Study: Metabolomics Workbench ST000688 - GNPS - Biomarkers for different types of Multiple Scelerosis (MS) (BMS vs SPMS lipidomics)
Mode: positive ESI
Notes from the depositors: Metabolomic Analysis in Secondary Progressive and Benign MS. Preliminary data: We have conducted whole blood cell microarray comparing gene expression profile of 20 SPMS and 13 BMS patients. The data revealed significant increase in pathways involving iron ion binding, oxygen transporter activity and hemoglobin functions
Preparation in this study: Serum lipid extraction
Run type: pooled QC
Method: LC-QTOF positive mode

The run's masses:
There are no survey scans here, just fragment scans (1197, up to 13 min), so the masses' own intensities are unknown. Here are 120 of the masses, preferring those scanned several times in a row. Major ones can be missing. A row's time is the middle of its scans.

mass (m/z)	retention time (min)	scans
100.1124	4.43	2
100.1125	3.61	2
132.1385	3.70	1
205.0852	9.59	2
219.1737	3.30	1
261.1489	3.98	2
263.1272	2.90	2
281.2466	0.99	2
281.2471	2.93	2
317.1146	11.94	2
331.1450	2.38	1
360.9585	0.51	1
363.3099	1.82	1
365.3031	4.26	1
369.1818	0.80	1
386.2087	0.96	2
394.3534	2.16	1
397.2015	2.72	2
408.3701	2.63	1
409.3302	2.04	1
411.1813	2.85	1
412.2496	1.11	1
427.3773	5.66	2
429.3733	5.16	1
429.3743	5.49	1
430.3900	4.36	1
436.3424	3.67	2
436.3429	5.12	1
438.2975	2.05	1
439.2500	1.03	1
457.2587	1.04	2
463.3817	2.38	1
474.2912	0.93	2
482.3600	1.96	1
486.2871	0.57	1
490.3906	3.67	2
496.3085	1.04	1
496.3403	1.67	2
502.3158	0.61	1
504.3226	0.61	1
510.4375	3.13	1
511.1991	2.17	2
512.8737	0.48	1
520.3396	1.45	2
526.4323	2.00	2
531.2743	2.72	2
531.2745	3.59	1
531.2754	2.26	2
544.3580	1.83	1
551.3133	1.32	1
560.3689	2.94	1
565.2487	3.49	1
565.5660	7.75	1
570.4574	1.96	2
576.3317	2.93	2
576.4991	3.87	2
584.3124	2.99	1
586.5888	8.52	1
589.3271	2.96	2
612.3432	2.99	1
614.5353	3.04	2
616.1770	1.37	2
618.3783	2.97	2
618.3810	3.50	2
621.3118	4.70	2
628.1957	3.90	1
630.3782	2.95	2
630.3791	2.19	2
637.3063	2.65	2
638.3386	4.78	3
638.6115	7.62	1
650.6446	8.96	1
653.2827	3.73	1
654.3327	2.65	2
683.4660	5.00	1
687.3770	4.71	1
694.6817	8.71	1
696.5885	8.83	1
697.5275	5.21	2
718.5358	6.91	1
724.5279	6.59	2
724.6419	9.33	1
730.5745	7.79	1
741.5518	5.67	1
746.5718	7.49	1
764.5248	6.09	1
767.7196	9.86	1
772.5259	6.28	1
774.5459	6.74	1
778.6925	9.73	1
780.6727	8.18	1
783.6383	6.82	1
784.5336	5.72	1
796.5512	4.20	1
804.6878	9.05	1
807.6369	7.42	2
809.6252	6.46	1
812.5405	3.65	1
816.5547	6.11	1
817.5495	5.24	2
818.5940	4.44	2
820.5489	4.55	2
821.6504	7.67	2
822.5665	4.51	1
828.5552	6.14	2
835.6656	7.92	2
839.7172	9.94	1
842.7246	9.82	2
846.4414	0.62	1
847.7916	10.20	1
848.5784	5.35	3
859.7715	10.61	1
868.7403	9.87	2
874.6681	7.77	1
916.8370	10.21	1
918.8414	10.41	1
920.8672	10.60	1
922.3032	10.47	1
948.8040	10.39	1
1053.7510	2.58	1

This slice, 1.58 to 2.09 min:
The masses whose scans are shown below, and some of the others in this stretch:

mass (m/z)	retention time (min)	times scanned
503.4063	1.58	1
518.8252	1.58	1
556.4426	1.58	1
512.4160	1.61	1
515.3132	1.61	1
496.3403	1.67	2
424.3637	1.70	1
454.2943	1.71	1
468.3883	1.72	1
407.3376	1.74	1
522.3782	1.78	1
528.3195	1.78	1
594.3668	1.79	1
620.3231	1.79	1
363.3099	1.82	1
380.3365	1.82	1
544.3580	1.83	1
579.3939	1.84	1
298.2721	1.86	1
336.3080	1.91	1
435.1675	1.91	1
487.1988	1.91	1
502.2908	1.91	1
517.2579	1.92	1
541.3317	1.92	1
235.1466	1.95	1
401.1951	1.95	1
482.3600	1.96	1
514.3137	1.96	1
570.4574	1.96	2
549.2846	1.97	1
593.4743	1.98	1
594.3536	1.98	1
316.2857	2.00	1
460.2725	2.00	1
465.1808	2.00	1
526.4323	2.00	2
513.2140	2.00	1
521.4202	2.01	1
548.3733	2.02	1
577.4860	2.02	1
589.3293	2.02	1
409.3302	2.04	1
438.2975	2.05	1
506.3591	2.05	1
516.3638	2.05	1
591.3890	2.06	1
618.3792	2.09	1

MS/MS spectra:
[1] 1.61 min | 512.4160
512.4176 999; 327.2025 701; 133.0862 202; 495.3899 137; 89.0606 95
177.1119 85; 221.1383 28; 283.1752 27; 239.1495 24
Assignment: Ion C26H58NO8+, likely [M+NH4]+ of C26H54O8; structure open. Confidence 0.97.
Chance of each structure for C26H54O8 [M+NH4]+: Dodecylheptaglycol, CCCCCCCCCCCCOCCOCCOCCOCCOCCOCCOCCO: 18%; CCCCCCCCCCC(C)OCCOCCOCCOCCOCCOCCOCCO (in silico): 7%; CCCCCCCC(CCCC)OCCOCCOCCOCCOCCOCCOCCO: 6%; not listed: 69%
Assigned peaks: m/z 512.4176 C26H58NO8+ (precursor); m/z 495.3899 C26H55O8+ (NH3 lost); m/z 327.2025 C14H31O8+ (C12H27N lost); m/z 221.1383 C10H21O5+; m/z 177.1119 C8H17O4+; m/z 133.0862 C6H13O3+; m/z 89.0606 C4H9O2+

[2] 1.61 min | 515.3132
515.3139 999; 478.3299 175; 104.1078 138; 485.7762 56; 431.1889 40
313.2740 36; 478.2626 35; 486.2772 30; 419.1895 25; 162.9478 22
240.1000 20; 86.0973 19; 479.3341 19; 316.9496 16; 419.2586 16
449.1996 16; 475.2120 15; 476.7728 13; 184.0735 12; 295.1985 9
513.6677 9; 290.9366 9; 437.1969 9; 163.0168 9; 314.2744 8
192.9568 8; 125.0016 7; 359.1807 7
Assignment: Fragments with one fitting formula: 104.1078 C5H14NO+, 86.0973 C5H12N+. Often a marker: 104.1078 (choline); isomers are possible.

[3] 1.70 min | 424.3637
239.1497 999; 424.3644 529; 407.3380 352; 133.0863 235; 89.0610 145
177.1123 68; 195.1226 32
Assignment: Likely Laureth-5, CCCCCCCCCCCCOCCOCCOCCOCCOCCO or a close isomer (C22H46O6, [M+NH4]+). Confidence 0.78.
Assigned peaks: m/z 424.3644 C22H50NO6+ (precursor); m/z 407.3380 C22H47O6+ (NH3 lost); m/z 239.1497 C10H23O6+ (C12H27N lost)

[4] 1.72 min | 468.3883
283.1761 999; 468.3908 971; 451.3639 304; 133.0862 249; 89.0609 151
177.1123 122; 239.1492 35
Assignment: Ion C24H54NO7+, likely [M+NH4]+ of C24H50O7; structure open. Confidence 0.98. Class: Organooxygen compounds.
Chance of each structure for C24H50O7 [M+NH4]+: Hexaethylene glycol monododecyl ether, CCCCCCCCCCCCOCCOCCOCCOCCOCCOCCO: 45%; CCCCCCCCCCC(C)OCCOCCOCCOCCOCCOCCO (in silico): 4%; CCCCCCCC(CCCC)OCCOCCOCCOCCOCCOCCO: 3%; not listed: 48%
Assigned peaks: m/z 468.3908 C24H54NO7+ (precursor); m/z 451.3639 C24H51O7+ (NH3 lost); m/z 283.1761 C12H27O7+ (C12H27N lost)

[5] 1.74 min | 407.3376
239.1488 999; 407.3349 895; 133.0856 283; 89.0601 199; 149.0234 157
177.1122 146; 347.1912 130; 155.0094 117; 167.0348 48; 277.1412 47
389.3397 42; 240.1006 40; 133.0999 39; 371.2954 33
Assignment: Elutes with scan 3, and the two masses fit one molecule, C22H46O6, as [M+NH4]+ there and [M+H]+ here. Tentatively Laureth-5, CCCCCCCCCCCCOCCOCCOCCOCCOCCO or a related isomer (C22H46O6, [M+H]+). Confidence 0.59.
Chance of each structure for C22H46O6 [M+H]+: Laureth-5, CCCCCCCCCCCCOCCOCCOCCOCCOCCO: 38%; CCCCCCCCCCC(C)OCCOCCOCCOCCOCCO: 9%; not listed: 53%
Assigned peaks: m/z 407.3349 C22H47O6+ (precursor); m/z 239.1488 C10H23O6+ (C12H24 lost)

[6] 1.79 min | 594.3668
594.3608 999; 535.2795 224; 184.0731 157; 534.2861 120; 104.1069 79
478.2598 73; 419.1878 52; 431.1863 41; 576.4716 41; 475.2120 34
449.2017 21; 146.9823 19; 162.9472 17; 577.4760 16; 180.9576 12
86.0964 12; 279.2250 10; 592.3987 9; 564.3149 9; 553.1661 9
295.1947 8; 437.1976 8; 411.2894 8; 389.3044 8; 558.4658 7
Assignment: Fragments with one fitting formula: 104.1069 C5H14NO+, 86.0964 C5H12N+. Often a marker: 104.1069 (choline); isomers are possible.

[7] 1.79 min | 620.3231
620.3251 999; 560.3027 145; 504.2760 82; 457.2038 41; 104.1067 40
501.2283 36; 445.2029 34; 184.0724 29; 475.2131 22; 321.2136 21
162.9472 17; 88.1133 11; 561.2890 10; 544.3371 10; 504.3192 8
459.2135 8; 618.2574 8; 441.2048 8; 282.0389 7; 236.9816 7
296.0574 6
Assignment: Mass differences fit C2H4O2 to 560.3027. Fragments with one fitting formula: 104.1067 C5H14NO+. Often a marker: 104.1067 (choline); isomers are possible.

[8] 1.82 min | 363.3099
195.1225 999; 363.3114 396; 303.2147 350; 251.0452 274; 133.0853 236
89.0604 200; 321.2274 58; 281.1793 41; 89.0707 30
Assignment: Ion C20H43O5+, likely [M+H]+ of C20H42O5; structure open. Confidence 0.93.
Chance of each structure for C20H42O5 [M+H]+: 3,6,9,12-Tetraoxatetracosan-1-ol, CCCCCCCCCCCCOCCOCCOCCOCCO: 49%; not listed: 51%
Assigned peaks: m/z 363.3114 C20H43O5+ (precursor); m/z 195.1225 C8H19O5+ (C12H24 lost)

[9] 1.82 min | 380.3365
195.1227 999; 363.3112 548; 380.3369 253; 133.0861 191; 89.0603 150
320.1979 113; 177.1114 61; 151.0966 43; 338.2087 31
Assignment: Elutes with scan 8, and together they fit one molecule, C20H42O5, as [M+H]+ there and [M+NH4]+ here. Likely 3,6,9,12-Tetraoxatetracosan-1-ol, CCCCCCCCCCCCOCCOCCOCCOCCO or a close isomer (C20H42O5, [M+NH4]+). Confidence 0.79.
Assigned peaks: m/z 380.3369 C20H46NO5+ (precursor); m/z 363.3112 C20H43O5+ (NH3 lost); m/z 195.1227 C8H19O5+ (C12H27N lost); m/z 151.0966 C6H15O4+

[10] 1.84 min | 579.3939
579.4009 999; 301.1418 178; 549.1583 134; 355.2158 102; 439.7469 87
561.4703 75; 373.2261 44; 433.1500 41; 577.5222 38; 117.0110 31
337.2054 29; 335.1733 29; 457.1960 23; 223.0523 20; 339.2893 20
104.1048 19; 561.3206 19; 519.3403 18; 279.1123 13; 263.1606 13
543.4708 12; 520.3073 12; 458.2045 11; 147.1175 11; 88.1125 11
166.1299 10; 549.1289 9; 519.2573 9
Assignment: Fragments with one fitting formula: 147.1175 C11H15+, 88.1125 C5H14N+.

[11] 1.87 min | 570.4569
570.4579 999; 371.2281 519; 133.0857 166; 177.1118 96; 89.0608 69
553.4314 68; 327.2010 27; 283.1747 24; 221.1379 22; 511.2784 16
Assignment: Ion C29H64NO9+, likely [M+NH4]+ of C29H60O9; structure open. Confidence 0.96.
Chance of each structure for C29H60O9 [M+NH4]+: CCCCCCCCCCCC(C)OCCOCCOCCOCCOCCOCCOCCOCCO: 23%; CCCCCCCCCCCCCOCCOCCOCCOCCOCCOCCOCCOCCO: 6%; CCCCCCC(CCCCCC)OCCOCCOCCOCCOCCOCCOCCOCCO (in silico): 3%; not listed: 68%
Assigned peaks: m/z 570.4579 C29H64NO9+ (precursor); m/z 553.4314 C29H61O9+ (NH3 lost); m/z 371.2281 C16H35O9+ (C13H29N lost); m/z 327.2010 C14H31O8+; m/z 283.1747 C12H27O7+; m/z 221.1379 C10H21O5+; m/z 177.1118 C8H17O4+; m/z 133.0857 C6H13O3+; m/z 89.0608 C4H9O2+

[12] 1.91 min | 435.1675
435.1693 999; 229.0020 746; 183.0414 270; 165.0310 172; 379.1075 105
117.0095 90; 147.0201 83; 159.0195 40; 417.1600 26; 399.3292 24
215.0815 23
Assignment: Ion C19H33O7P2+, likely [M+H]+ of C19H32O7P2; structure open. Confidence 0.94.
Chance of each structure for C19H32O7P2 [M+H]+: CC(C)(C)c1ccc(OP2OCC(CO)(COP(O)O)CO2)c(C(C)(C)C)c1 (in silico): 20%; not listed: 80%
Assigned peaks: m/z 435.1693 C19H33O7P2+ (precursor); m/z 379.1075 C15H25O7P2+ (C4H8 lost); m/z 229.0020 C5H11O6P2+; m/z 165.0310 C5H10O4P+; m/z 159.0195 C6H8O3P+; m/z 147.0201 C5H8O3P+

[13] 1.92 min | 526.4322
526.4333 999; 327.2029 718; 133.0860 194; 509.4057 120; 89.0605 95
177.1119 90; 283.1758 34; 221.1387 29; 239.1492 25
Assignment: Ion C27H60NO8+, likely [M+NH4]+ of C27H56O8; structure open. Confidence 0.92.
Assigned peaks: m/z 526.4333 C27H60NO8+ (precursor); m/z 509.4057 C27H57O8+ (NH3 lost); m/z 327.2029 C14H31O8+ (C13H29N lost); m/z 283.1758 C12H27O7+

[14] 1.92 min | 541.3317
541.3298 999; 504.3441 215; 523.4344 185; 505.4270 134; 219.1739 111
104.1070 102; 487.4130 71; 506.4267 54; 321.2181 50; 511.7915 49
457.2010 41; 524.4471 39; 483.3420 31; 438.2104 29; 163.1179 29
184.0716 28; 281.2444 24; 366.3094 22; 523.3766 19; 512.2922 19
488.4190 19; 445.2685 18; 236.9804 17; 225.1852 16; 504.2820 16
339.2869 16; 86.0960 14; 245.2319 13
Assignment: Fragments with one fitting formula: 104.1070 C5H14NO+, 86.0960 C5H12N+. Often a marker: 104.1070 (choline); isomers are possible.

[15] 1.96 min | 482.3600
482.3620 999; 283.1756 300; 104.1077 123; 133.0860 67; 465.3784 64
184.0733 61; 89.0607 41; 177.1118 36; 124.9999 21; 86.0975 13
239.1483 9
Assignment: Tentative composition C24H53NO6P+.

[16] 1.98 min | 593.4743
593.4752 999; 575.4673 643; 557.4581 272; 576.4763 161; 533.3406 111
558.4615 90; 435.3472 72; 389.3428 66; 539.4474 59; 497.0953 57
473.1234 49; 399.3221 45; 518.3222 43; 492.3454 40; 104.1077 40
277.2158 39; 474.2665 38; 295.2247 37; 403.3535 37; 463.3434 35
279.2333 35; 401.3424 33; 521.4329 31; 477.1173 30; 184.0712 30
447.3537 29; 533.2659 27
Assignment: The ion is C36H65O6+. Confidence 0.96.
Assigned peaks: m/z 593.4752 C36H65O6+ (precursor); m/z 576.4763 C36H64O5+•; m/z 575.4673 C36H63O5+ (H2O lost); m/z 557.4581 C36H61O4+ (2 H2O lost); m/z 539.4474 C36H59O3+ (3 H2O lost); m/z 521.4329 C36H57O2+; m/z 463.3434 C28H47O5+ (C8H18O lost); m/z 435.3472 C27H47O4+ (C9H18O2 lost); m/z 401.3424 C27H45O2+ (C9H20O4 lost); m/z 389.3428 C26H45O2+; m/z 295.2247 C18H31O3+; m/z 279.2333 C18H31O2+; m/z 277.2158 C18H29O2+

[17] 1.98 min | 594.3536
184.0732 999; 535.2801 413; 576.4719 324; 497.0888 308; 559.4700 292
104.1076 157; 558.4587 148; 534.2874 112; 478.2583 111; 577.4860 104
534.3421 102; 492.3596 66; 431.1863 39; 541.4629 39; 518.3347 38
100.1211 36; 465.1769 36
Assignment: Tentative composition C30H54NNaO7P+. Confidence 0.79.
Assigned peaks: m/z 535.2801 C27H45NaO7P+ (C3H9N lost); m/z 104.1076 C5H14NO+

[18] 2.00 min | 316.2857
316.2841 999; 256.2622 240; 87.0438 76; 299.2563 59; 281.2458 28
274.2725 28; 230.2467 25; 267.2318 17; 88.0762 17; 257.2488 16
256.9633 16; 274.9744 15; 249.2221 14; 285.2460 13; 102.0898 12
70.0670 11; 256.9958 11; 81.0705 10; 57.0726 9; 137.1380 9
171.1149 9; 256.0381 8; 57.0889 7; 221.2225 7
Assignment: The ion is C18H38NO3+. Confidence 1.00.
Assigned peaks: m/z 316.2841 C18H38NO3+ (precursor); m/z 299.2563 C18H35O3+ (NH3 lost); m/z 281.2458 C18H33O2+ (H2O + NH3 lost); m/z 274.2725 C16H36NO2+ (C2H2O lost); m/z 267.2318 C17H31O2+; m/z 257.2488 C16H33O2+ (C2H5NO lost); m/z 256.2622 C16H34NO+ (C2H4O2 lost); m/z 249.2221 C17H29O+; m/z 230.2467 C14H32NO+ (C4H6O2 lost); m/z 88.0762 C4H10NO+; m/z 87.0438 C4H7O2+; m/z 81.0705 C6H9+

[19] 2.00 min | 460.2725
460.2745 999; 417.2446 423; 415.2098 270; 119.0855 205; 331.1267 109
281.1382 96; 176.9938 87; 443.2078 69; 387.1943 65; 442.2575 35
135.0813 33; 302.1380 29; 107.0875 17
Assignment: Fragments with one fitting formula: 135.0813 C9H11O+, 119.0855 C9H11+.

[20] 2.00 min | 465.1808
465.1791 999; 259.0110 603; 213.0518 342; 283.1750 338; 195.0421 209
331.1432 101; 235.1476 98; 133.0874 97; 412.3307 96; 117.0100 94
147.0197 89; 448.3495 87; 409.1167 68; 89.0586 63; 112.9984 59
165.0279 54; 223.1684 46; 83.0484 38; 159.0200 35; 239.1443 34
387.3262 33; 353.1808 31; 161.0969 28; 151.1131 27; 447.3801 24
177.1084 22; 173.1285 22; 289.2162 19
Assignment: Mass differences fit C4H8 to 409.1167. Fragments with one fitting formula: 89.0586 C4H9O2+.

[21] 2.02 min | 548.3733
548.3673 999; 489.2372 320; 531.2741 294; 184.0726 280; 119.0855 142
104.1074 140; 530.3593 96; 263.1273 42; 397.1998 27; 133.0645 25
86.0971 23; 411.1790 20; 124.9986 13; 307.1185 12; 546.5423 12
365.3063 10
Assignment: Level 3: LPC 20:2 | C28H54NO7P | [M+H]+. The chain is known only by its carbons and double bonds.
Assigned peaks: m/z 548.3673 C28H55NO7P+ (precursor); m/z 530.3593 C28H53NO6P+ (H2O lost); m/z 263.1273 C15H19O4+; m/z 184.0726 C5H15NO4P+; m/z 133.0645 C9H9O+; m/z 124.9986 C2H6O4P+; m/z 119.0855 C9H11+; m/z 104.1074 C5H14NO+; m/z 86.0971 C5H12N+

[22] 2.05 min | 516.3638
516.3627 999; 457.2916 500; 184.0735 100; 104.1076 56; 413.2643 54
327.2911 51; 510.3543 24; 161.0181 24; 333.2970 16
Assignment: Mass differences fit C3H9N to 457.2916. Fragments with one fitting formula: 104.1076 C5H14NO+.

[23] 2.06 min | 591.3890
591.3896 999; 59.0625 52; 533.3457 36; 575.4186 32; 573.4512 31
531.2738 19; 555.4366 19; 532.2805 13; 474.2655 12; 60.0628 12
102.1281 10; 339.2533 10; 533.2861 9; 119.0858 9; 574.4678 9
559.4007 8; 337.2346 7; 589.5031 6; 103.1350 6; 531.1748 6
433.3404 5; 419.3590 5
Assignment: The ion is C29H60KO9+. This ion alone may not settle the call.

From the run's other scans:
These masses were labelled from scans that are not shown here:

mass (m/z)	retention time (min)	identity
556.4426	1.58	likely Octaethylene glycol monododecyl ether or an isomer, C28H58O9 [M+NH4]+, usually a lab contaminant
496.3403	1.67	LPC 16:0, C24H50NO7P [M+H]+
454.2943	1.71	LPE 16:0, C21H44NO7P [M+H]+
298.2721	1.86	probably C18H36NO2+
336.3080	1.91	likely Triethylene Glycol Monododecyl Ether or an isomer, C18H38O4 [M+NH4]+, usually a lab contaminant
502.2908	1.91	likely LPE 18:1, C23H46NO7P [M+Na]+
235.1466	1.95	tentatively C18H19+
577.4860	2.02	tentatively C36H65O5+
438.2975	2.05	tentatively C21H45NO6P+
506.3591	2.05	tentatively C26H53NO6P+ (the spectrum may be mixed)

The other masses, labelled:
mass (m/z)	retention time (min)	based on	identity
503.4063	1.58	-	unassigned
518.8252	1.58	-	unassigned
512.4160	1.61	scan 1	probably C26H54O8 [M+NH4]+, in a PEG-type series, so probably a contaminant
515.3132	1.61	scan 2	unassigned
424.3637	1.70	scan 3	likely Laureth-5 or an isomer, C22H46O6 [M+NH4]+, usually a lab contaminant
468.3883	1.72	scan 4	probably C24H50O7 [M+NH4]+, in a PEG-type series, so probably a contaminant
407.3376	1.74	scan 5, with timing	probably [M+H]+ of the molecule that gives 424.3637 (likely Laureth-5 or an isomer), usually a lab contaminant
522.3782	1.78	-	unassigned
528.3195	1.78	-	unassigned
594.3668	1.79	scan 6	unassigned
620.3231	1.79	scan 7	unassigned
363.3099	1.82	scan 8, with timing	probably [M+H]+ of the molecule that gives 380.3365 (likely 3,6,9,12-Tetraoxatetracosan-1-ol or an isomer), usually a lab contaminant
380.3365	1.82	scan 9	likely 3,6,9,12-Tetraoxatetracosan-1-ol or an isomer, C20H42O5 [M+NH4]+, usually a lab contaminant
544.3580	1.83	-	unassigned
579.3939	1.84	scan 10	unassigned
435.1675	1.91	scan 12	probably C19H32O7P2 [M+H]+
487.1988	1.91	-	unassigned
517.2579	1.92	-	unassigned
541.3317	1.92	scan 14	unassigned
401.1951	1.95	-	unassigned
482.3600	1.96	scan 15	tentatively C24H53NO6P+
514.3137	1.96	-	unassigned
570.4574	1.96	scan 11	probably C29H60O9 [M+NH4]+, in a PEG-type series, so probably a contaminant
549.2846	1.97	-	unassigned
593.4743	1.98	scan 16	C36H65O6+
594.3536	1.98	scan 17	tentatively C30H54NNaO7P+
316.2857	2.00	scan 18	C18H38NO3+
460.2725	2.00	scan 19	unassigned
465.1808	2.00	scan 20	unassigned
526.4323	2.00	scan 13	probably C27H56O8 [M+NH4]+, in a PEG-type series, so probably a contaminant
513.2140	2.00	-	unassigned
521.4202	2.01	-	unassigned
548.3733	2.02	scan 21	LPC 20:2, C28H54NO7P [M+H]+
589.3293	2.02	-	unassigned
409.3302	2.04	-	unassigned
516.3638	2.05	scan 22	unassigned
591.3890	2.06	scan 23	probably C29H60KO9+
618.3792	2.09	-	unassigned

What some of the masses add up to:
- At 1.70 min, 2 masses probably come from one molecule, likely Laureth-5 or an isomer (C22H46O6), usually a lab contaminant: 424.3637 [M+NH4]+ and 407.3376 [M+H]+.
- At 1.82 min, 2 masses probably come from one molecule, likely 3,6,9,12-Tetraoxatetracosan-1-ol or an isomer (C20H42O5), usually a lab contaminant: 380.3365 [M+NH4]+ and 363.3099 [M+H]+.